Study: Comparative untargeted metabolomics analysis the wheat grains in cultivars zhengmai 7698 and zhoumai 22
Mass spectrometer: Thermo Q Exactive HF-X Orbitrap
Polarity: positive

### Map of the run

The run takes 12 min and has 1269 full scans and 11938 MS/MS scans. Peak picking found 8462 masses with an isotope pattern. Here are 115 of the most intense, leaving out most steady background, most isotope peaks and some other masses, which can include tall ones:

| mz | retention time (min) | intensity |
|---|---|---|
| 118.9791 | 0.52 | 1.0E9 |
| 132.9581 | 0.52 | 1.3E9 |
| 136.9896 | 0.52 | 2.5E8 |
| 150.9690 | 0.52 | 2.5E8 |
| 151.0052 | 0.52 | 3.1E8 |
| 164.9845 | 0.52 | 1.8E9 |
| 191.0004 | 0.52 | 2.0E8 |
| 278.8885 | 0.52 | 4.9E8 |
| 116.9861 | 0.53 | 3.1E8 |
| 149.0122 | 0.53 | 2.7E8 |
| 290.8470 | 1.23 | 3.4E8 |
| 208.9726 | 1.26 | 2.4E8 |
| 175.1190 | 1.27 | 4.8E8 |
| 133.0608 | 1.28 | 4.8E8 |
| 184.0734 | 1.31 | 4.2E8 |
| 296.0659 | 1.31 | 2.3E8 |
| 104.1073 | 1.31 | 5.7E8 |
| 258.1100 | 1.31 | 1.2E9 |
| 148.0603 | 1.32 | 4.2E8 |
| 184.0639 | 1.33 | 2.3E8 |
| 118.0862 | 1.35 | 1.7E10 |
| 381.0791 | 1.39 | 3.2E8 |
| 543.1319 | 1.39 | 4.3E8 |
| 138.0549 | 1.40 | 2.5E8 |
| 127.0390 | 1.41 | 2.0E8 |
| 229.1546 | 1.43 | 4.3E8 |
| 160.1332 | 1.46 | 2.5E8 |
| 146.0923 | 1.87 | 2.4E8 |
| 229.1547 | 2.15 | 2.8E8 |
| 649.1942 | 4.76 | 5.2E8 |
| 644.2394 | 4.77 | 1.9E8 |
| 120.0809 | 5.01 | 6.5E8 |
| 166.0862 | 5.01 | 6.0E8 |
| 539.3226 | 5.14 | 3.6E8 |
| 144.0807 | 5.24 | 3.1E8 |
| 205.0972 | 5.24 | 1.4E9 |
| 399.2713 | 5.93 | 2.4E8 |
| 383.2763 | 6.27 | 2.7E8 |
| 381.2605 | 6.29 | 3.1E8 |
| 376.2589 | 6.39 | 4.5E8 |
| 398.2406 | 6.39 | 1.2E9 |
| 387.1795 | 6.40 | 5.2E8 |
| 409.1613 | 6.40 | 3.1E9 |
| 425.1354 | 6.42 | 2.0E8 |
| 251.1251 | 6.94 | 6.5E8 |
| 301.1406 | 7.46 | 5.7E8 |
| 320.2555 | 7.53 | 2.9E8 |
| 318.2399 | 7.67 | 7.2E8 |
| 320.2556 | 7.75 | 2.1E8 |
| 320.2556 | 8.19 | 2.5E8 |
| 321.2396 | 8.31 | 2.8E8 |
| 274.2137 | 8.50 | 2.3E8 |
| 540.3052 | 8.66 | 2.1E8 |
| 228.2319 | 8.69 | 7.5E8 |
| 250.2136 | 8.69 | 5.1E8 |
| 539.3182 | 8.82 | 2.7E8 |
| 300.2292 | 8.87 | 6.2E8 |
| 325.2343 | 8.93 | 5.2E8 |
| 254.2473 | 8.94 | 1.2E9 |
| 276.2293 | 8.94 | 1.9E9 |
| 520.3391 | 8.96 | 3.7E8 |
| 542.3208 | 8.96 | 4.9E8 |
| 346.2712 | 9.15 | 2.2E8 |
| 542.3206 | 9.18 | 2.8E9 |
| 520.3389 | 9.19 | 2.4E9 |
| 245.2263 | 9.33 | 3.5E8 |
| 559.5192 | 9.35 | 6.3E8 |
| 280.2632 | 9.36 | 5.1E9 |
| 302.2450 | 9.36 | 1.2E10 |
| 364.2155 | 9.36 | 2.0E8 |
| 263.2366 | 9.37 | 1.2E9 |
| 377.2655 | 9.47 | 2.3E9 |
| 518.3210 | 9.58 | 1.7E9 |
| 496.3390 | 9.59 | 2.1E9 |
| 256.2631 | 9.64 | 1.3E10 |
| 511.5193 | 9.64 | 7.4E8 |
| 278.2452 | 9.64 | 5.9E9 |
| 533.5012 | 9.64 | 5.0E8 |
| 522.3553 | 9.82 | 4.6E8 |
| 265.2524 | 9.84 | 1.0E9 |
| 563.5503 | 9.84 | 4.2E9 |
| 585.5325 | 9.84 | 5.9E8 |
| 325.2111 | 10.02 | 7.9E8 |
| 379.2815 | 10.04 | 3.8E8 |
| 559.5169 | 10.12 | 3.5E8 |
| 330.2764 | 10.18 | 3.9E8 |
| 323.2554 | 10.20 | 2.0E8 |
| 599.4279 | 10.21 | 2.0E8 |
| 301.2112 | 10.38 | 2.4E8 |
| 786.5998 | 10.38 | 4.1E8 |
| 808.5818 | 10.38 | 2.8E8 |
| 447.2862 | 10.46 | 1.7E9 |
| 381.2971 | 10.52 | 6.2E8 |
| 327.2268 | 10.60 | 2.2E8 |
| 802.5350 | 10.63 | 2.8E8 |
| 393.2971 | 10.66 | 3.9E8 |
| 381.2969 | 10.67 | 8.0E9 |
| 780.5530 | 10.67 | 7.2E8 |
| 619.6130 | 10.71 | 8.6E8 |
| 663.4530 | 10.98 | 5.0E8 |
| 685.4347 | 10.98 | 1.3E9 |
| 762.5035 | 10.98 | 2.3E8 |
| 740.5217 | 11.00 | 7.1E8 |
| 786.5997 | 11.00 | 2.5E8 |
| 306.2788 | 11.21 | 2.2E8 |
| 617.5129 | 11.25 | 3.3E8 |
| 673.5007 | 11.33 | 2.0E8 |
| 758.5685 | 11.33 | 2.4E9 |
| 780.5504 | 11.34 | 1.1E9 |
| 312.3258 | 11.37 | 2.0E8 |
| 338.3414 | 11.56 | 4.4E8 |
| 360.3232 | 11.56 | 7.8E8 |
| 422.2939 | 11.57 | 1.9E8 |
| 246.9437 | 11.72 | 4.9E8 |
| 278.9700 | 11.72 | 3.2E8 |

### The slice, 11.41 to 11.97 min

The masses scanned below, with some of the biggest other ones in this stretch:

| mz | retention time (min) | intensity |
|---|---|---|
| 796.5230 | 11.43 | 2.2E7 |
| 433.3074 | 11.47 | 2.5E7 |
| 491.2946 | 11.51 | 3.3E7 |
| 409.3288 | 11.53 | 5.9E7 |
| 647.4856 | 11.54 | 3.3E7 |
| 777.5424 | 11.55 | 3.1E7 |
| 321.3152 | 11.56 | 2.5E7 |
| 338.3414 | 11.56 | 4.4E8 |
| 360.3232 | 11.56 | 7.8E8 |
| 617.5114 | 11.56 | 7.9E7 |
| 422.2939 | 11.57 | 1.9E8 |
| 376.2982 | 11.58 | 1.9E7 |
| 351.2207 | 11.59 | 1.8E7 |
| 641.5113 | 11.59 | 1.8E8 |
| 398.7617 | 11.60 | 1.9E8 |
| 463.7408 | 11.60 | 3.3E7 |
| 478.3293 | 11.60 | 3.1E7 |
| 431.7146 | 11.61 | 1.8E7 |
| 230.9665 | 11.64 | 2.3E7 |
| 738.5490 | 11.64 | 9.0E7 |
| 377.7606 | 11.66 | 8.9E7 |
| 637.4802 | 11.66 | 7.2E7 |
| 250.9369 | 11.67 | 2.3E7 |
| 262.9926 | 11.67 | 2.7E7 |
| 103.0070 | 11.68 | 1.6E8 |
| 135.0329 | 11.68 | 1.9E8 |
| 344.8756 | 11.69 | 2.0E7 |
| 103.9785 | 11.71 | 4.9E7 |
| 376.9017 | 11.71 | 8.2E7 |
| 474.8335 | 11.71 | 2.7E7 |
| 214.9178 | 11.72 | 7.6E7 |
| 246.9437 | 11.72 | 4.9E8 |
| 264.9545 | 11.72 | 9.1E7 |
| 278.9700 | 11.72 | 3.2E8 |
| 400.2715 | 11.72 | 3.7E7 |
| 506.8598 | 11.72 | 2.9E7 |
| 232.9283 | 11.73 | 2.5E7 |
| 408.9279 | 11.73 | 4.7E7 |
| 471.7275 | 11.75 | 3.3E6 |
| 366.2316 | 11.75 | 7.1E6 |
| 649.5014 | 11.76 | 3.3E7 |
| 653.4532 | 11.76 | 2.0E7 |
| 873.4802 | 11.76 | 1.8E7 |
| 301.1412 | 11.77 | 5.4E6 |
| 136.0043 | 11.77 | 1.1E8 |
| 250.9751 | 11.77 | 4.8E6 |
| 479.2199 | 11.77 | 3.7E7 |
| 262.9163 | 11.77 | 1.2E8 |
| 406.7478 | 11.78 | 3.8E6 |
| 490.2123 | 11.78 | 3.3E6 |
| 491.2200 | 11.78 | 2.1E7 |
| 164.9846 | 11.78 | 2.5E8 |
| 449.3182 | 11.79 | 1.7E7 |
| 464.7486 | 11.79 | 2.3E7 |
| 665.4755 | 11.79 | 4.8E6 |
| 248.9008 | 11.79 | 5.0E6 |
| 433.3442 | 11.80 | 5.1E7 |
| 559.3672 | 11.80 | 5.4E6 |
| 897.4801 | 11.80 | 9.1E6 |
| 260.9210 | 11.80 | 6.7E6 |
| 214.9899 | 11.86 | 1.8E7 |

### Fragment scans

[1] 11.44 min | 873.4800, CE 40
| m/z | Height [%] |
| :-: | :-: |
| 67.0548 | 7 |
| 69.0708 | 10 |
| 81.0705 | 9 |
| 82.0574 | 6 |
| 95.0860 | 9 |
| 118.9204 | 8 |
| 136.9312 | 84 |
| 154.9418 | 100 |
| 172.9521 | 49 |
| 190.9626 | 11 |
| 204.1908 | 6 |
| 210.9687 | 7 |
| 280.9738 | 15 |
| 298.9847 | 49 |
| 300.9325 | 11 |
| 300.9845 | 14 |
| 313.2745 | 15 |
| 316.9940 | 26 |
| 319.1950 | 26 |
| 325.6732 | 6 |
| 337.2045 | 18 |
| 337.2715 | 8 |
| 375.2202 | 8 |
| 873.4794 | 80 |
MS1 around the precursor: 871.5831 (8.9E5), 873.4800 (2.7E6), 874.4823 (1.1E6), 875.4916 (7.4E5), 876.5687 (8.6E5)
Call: Small ions: 95.0860 C7H11+, 81.0705 C6H9+, 69.0708 C5H9+, 67.0548 C5H7+. Formula: undetermined. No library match.

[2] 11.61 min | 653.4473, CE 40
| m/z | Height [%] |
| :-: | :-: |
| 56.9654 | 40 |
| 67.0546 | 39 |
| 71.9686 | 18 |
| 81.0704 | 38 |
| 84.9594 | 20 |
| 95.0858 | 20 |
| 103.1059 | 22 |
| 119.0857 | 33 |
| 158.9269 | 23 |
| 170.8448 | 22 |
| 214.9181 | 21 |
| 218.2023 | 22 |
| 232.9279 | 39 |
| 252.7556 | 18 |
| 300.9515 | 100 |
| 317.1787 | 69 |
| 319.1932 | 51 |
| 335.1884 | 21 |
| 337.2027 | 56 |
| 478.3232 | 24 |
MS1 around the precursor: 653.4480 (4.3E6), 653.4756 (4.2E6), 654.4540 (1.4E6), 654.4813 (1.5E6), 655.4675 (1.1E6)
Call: Small ions: 119.0857 C9H11+, 95.0858 C7H11+, 81.0704 C6H9+, 67.0546 C5H7+. Formula: undetermined. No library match.

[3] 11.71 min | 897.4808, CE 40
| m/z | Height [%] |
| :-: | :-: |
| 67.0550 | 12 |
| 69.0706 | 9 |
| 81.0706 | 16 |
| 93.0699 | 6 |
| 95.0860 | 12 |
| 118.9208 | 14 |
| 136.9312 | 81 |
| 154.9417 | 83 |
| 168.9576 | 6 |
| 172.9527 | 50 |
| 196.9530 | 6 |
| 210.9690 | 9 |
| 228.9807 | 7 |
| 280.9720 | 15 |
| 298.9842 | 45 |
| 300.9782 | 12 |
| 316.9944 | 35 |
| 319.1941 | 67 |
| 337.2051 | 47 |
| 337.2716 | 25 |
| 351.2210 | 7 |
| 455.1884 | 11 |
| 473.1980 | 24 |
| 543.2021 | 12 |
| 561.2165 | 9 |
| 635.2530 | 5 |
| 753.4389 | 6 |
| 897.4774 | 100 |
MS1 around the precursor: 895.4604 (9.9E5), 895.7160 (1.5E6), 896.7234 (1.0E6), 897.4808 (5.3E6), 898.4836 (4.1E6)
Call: Small ions: 95.0860 C7H11+, 93.0699 C7H9+, 81.0706 C6H9+, 69.0706 C5H9+, 67.0550 C5H7+. Formula: undetermined. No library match.

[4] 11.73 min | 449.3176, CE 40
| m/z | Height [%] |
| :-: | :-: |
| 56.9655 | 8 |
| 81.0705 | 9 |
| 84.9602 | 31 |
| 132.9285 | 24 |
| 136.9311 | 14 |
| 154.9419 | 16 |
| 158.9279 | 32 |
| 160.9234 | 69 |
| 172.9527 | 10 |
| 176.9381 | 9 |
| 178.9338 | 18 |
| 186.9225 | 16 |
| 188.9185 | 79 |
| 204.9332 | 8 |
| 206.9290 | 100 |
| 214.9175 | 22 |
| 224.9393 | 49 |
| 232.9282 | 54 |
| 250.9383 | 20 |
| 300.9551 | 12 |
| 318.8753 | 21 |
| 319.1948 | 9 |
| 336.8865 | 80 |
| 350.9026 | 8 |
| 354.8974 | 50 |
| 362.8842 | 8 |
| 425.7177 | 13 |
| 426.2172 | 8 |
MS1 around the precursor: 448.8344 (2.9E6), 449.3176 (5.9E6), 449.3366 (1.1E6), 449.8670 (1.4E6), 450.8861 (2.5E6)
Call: Ion formula probably C29H46KO+. This ion alone may not settle the call. Some main peaks are unassigned, so the spectrum may be mixed. The spectrum may be mixed.

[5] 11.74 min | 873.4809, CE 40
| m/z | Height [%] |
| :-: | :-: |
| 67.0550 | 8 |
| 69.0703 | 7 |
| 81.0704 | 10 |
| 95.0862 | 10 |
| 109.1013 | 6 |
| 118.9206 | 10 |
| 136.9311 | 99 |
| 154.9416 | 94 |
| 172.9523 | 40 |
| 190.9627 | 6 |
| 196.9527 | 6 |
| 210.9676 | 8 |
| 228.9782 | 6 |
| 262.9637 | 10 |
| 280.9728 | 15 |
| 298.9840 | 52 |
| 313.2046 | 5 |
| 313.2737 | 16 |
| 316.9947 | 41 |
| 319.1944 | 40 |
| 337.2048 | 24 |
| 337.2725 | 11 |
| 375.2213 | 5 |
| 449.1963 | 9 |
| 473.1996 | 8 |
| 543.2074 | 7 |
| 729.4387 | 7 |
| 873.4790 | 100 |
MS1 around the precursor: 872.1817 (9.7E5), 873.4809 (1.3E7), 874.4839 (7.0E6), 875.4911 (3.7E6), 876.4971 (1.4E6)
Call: Small ions: 109.1013 C8H13+, 95.0862 C7H11+, 81.0704 C6H9+, 69.0703 C5H9+, 67.0550 C5H7+. Formula: undetermined. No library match.

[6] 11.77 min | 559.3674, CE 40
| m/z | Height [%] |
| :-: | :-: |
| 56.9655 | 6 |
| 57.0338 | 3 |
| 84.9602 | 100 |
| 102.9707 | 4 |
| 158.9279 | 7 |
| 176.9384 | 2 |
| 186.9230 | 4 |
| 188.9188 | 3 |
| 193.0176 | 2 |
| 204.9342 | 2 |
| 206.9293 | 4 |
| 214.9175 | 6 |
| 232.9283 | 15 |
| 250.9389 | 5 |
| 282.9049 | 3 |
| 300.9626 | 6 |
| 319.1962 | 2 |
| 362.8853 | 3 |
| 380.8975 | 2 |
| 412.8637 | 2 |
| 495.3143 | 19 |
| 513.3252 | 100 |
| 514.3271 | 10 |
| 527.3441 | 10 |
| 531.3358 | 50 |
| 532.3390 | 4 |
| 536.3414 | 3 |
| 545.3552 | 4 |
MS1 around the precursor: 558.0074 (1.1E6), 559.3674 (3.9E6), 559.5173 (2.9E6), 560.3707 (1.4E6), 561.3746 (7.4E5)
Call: Neutral losses: C2H4 to 531.3358, C2H6O to 513.3252. Formula: undetermined. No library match.

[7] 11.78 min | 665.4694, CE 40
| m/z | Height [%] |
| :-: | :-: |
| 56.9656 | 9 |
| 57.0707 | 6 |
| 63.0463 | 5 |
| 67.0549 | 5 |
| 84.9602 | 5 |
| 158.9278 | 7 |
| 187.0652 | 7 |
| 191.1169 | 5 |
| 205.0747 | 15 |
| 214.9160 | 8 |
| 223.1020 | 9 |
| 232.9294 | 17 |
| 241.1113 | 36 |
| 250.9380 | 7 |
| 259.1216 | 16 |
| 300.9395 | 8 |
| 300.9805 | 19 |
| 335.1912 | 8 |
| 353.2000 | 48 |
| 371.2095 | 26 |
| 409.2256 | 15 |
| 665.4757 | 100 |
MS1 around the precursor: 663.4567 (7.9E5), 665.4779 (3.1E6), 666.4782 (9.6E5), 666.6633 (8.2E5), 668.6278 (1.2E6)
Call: Small ions: 67.0549 C5H7+, 57.0707 C4H9+. Formula: undetermined. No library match.

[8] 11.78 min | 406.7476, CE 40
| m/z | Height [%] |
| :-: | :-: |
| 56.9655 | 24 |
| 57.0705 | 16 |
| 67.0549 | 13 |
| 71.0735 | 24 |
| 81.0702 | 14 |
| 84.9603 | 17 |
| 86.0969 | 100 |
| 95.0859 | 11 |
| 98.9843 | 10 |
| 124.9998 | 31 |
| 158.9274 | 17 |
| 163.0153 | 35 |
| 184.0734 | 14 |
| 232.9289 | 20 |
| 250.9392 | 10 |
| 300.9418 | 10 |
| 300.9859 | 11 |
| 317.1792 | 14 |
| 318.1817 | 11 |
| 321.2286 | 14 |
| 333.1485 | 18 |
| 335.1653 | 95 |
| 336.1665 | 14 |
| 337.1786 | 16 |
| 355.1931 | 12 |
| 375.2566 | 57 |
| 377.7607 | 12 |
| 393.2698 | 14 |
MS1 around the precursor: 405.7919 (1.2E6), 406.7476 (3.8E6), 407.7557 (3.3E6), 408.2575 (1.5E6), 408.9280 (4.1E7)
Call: Small ions: 95.0859 C7H11+, 86.0969 C5H12N+, 81.0702 C6H9+, 67.0549 C5H7+, 57.0705 C4H9+. Formula: undetermined. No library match.

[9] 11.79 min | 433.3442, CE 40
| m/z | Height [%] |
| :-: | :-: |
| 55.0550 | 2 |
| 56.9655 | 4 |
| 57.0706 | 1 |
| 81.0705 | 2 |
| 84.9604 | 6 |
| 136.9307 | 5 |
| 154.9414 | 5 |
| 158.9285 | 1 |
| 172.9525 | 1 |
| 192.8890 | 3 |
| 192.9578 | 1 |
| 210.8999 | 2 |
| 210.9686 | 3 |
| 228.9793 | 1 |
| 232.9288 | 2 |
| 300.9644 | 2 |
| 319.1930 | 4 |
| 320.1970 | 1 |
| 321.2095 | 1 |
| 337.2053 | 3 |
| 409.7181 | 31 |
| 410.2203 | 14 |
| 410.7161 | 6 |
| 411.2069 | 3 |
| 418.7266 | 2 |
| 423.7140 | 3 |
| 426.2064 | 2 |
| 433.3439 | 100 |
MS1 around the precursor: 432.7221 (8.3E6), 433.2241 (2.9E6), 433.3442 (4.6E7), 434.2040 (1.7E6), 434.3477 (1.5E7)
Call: Ion formula probably C29H46NaO+. This ion alone may not settle the call.

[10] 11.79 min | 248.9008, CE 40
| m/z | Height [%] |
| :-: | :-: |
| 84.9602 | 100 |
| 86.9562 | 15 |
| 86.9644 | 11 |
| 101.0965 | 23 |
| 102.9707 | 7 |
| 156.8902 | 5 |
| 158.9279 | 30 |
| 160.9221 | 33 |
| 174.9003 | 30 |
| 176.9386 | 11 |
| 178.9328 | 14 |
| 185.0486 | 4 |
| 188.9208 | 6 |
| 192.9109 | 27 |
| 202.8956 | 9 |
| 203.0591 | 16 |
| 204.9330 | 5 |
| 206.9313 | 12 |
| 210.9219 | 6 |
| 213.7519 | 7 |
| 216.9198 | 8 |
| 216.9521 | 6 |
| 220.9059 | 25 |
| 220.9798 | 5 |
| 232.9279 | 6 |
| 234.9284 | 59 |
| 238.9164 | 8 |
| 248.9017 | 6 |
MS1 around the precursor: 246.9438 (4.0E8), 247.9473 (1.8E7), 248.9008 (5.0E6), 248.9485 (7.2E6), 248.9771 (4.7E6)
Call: Likely inorganic or metal-containing ion. Estimated probability 0.80. The spectrum may be mixed.

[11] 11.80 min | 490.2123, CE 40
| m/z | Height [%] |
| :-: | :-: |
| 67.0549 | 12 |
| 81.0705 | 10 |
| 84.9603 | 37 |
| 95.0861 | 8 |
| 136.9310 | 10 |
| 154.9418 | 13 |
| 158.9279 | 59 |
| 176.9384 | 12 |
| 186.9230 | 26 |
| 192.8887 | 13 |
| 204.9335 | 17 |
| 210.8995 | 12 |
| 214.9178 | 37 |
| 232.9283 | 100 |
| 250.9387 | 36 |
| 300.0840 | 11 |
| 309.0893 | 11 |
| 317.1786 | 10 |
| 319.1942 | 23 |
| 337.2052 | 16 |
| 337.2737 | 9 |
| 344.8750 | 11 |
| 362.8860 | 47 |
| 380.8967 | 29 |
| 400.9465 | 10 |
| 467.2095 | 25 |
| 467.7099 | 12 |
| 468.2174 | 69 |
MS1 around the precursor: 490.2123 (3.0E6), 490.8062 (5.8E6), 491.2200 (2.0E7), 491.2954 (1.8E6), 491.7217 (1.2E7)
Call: Small ions: 95.0861 C7H11+, 81.0705 C6H9+, 67.0549 C5H7+. Formula: undetermined. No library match. The spectrum may be mixed.

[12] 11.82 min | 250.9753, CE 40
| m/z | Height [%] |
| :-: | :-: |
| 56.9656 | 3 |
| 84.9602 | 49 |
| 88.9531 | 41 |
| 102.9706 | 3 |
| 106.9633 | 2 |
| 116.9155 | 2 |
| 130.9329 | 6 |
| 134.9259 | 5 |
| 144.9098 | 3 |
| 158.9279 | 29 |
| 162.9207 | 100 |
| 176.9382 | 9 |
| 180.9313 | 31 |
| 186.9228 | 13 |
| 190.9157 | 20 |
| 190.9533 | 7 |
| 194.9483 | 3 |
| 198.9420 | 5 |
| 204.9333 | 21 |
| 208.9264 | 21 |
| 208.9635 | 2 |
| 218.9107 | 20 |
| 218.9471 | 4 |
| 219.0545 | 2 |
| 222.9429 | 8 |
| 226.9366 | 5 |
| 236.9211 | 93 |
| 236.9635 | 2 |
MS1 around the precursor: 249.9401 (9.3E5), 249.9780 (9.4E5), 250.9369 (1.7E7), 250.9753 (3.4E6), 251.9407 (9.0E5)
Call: Likely inorganic or metal-containing ion. Estimated probability 0.80. The spectrum may be mixed.

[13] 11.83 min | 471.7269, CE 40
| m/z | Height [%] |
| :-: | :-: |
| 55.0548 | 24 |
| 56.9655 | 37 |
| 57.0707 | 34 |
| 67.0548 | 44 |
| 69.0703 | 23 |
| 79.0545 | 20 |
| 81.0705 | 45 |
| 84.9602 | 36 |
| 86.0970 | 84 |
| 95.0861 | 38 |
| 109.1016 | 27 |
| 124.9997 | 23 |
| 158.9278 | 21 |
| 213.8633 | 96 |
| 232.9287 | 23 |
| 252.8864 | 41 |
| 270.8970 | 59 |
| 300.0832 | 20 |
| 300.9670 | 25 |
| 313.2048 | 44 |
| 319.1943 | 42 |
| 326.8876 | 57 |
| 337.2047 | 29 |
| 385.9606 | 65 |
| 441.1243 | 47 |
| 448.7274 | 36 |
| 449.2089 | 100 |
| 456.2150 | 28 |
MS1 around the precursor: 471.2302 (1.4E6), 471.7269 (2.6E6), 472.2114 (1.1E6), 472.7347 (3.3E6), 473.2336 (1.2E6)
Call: Small ions: 109.1016 C8H13+, 95.0861 C7H11+, 86.0970 C5H12N+, 81.0705 C6H9+, 79.0545 C6H7+, 69.0703 C5H9+, 67.0548 C5H7+, 57.0707 C4H9+, 55.0548 C4H7+. Formula: undetermined. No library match. The spectrum may be mixed.

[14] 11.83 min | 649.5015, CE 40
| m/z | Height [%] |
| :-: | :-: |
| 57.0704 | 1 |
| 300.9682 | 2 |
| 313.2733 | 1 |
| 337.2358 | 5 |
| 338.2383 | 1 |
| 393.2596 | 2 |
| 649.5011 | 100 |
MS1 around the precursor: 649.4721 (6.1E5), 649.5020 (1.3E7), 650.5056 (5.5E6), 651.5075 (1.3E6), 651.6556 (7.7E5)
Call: Ion formula probably C37H70NaO7+.
Peak formulas, by exact mass:
  57.0704 = C4H9+
  313.2733 = C19H37O3+
  337.2358 = C18H34NaO4+
  649.5011 = precursor

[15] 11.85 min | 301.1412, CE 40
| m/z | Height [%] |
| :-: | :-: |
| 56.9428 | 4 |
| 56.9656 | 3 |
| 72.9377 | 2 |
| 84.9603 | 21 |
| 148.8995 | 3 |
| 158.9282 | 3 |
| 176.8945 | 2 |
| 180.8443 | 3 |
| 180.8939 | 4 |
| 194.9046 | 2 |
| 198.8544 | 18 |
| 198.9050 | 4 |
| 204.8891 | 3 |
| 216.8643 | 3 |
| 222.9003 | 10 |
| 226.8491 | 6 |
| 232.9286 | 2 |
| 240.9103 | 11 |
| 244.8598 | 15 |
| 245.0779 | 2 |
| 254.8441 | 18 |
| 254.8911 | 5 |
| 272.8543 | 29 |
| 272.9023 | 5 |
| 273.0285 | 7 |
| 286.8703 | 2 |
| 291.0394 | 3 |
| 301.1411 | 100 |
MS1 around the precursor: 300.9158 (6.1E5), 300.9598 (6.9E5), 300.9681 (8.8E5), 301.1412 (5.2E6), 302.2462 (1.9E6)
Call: Ion formula probably C16H22NaO4+. The call may need more than this one scan.

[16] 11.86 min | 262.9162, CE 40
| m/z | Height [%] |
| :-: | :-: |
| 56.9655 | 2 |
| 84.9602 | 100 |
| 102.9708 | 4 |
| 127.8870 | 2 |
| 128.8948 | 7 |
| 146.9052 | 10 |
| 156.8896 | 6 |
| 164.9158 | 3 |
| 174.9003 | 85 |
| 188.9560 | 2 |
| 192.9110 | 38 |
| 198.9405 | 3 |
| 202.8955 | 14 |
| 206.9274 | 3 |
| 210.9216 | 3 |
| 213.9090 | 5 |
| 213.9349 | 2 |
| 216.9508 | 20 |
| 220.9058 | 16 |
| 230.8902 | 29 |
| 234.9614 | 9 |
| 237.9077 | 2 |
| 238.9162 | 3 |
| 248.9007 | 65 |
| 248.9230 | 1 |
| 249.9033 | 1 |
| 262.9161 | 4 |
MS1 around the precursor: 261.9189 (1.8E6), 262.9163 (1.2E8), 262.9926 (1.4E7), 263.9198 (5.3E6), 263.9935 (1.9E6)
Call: Likely inorganic or metal-containing ion. Estimated probability 0.80.

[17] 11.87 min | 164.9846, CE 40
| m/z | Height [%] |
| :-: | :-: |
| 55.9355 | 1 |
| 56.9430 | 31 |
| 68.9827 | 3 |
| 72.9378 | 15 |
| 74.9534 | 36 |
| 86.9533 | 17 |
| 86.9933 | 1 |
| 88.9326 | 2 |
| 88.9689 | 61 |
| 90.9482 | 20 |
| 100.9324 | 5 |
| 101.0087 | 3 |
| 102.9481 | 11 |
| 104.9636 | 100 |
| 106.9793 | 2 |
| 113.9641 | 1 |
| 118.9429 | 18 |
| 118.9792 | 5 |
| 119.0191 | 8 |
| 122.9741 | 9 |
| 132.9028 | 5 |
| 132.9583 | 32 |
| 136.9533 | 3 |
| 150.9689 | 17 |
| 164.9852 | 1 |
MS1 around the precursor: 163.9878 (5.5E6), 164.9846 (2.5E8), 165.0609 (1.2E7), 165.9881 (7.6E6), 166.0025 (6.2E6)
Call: Likely inorganic or metal-containing ion. Estimated probability 0.80.

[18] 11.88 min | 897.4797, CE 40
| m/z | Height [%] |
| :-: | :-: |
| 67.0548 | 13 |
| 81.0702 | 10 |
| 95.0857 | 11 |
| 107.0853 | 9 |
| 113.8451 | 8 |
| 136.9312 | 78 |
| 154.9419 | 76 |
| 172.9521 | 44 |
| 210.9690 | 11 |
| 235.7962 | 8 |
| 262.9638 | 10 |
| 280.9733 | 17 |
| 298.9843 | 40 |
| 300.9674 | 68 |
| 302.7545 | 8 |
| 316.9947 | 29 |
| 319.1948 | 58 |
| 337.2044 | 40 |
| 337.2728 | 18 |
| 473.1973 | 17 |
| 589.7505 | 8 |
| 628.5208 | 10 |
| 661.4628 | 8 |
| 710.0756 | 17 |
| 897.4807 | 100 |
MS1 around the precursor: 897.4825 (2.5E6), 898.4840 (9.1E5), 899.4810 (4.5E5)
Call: Small ions: 107.0853 C8H11+, 95.0857 C7H11+, 81.0702 C6H9+, 67.0548 C5H7+. Formula: undetermined. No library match.

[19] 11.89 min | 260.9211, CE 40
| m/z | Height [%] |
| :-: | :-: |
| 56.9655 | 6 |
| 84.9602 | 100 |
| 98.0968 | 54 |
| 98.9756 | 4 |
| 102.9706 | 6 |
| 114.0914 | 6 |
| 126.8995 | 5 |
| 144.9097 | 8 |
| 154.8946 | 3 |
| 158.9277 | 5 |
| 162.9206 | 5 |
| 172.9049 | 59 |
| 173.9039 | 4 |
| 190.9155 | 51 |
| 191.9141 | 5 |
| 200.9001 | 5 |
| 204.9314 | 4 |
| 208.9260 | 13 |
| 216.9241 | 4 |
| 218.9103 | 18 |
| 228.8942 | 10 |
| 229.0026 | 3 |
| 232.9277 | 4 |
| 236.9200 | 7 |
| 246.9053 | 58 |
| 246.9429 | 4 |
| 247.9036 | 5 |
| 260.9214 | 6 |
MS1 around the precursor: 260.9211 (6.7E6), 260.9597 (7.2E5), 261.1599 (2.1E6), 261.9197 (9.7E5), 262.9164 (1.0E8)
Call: Likely inorganic or metal-containing ion. Estimated probability 0.80.

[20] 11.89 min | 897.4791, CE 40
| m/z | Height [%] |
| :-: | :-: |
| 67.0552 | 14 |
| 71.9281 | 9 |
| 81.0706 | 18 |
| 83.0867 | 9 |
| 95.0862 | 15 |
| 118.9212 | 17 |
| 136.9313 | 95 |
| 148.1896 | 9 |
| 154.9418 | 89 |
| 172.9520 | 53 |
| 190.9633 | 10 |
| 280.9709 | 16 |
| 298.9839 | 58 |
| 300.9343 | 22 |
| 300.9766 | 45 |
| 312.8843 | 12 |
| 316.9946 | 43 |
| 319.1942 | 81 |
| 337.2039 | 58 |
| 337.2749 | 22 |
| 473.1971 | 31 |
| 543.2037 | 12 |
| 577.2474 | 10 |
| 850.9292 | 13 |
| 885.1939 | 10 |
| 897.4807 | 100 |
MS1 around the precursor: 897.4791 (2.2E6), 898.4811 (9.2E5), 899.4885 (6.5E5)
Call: Small ions: 95.0862 C7H11+, 81.0706 C6H9+, 67.0552 C5H7+. Formula: undetermined. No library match.

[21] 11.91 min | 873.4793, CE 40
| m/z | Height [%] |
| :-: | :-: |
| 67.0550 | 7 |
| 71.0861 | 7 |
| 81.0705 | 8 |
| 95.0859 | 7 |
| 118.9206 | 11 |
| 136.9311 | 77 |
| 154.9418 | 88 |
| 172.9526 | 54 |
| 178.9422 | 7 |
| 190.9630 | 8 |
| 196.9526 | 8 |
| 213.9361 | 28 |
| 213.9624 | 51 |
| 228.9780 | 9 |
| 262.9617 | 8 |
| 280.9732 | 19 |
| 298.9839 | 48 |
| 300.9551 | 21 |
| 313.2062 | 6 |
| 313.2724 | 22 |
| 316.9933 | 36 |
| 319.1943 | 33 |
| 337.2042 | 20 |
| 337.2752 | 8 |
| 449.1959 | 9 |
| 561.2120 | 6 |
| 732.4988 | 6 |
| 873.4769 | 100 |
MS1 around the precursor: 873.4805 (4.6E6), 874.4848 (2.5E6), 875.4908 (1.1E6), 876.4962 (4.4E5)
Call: Small ions: 95.0859 C7H11+, 81.0705 C6H9+, 71.0861 C5H11+, 67.0550 C5H7+. Formula: undetermined. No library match.

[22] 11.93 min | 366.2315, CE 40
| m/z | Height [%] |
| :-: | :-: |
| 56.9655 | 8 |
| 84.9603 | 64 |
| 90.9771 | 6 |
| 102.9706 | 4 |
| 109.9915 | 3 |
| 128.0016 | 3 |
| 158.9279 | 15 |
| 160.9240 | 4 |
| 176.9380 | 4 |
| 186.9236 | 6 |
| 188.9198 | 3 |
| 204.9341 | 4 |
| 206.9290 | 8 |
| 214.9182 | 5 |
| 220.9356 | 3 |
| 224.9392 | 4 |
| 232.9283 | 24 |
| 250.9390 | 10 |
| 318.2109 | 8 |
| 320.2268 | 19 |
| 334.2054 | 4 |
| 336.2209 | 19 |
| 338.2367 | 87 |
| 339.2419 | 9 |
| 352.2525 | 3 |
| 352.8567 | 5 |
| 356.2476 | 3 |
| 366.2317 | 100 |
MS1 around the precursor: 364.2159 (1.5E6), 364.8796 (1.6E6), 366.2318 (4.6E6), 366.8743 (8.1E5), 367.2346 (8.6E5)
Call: Neutral losses: CO to 338.2367, CH2O to 336.2209, CH2O2 to 320.2268. Formula: undetermined. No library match.

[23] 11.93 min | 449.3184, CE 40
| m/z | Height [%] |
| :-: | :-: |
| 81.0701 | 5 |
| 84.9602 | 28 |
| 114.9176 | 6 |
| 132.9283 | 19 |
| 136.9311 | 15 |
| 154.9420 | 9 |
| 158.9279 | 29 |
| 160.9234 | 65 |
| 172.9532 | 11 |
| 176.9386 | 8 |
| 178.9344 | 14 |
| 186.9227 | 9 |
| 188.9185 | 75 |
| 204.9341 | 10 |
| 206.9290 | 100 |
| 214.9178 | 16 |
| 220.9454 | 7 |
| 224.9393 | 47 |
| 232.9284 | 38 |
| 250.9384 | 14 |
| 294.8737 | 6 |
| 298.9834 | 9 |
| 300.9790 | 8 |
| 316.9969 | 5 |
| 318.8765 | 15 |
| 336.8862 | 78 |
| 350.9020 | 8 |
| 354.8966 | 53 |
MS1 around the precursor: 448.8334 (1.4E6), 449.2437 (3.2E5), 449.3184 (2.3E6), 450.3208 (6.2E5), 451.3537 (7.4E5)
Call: Ion formula probably C29H46KO+. This ion alone may not settle the call. Some main peaks are unassigned, so the spectrum may be mixed.

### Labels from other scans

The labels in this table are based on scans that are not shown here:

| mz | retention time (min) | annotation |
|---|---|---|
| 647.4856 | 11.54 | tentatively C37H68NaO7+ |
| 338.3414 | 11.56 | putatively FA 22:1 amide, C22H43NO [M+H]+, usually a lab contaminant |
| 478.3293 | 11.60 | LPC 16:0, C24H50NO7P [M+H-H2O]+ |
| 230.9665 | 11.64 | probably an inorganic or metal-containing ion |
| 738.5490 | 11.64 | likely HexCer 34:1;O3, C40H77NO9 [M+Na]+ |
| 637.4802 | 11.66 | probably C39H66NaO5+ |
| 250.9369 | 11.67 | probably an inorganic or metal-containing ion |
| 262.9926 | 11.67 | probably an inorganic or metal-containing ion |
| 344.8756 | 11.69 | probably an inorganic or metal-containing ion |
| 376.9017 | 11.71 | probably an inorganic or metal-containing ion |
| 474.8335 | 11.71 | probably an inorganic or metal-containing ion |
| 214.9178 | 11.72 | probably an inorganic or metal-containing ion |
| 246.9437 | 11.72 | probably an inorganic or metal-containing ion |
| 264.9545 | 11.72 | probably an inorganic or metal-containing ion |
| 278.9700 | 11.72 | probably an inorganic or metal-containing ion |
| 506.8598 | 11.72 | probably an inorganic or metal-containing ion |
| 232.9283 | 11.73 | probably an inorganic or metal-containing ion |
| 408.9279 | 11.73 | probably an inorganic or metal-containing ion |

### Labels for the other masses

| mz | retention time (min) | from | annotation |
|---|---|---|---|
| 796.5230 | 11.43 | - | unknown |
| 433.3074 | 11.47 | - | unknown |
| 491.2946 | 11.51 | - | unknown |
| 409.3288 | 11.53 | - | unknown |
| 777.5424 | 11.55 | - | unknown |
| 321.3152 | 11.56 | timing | probably [M+H-NH3]+ of the molecule that gives 338.3414 (putatively FA 22:1 amide), usually a lab contaminant |
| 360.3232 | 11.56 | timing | probably [M+Na]+ of the molecule that gives 338.3414 (putatively FA 22:1 amide), usually a lab contaminant |
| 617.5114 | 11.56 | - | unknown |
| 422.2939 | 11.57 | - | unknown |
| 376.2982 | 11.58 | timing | probably [M+K]+ of the molecule that gives 338.3414 (putatively FA 22:1 amide), usually a lab contaminant |
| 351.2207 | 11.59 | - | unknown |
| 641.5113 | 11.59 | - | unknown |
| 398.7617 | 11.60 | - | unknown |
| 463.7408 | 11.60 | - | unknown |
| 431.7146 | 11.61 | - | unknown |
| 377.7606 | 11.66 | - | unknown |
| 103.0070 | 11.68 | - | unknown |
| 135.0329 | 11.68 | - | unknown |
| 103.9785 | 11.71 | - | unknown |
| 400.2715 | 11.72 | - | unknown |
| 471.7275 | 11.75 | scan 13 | unknown |
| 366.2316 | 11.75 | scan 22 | unknown |
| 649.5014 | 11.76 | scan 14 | tentatively C37H70NaO7+ |
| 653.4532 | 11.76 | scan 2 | unknown |
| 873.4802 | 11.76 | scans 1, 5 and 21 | unknown |
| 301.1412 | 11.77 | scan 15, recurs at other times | tentatively C16H22NaO4+ (perhaps background, or a peak's tail) |
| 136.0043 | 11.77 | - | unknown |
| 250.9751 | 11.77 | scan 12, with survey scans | probably an isotope peak of 248.9770 |
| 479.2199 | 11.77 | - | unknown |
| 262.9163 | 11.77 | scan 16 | probably an inorganic or metal-containing ion |
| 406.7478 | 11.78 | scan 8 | unknown |
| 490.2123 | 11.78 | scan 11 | unknown |
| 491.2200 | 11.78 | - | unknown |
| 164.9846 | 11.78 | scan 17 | probably an inorganic or metal-containing ion |
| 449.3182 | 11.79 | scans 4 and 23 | tentatively C29H46KO+ (the spectrum may be mixed) |
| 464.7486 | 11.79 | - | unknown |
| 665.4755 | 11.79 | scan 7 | unknown |
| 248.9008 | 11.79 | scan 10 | probably an inorganic or metal-containing ion |
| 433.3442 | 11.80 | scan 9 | tentatively C29H46NaO+ |
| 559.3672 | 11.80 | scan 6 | unknown |
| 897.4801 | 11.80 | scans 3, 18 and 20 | unknown |
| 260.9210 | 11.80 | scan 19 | probably an inorganic or metal-containing ion |
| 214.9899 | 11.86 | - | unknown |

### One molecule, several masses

- At 11.56 min, 4 masses probably come from one molecule, putatively FA 22:1 amide (C22H43NO), usually a lab contaminant: 338.3414 [M+H]+, 360.3232 [M+Na]+, 376.2982 [M+K]+ and 321.3152 [M+H-NH3]+.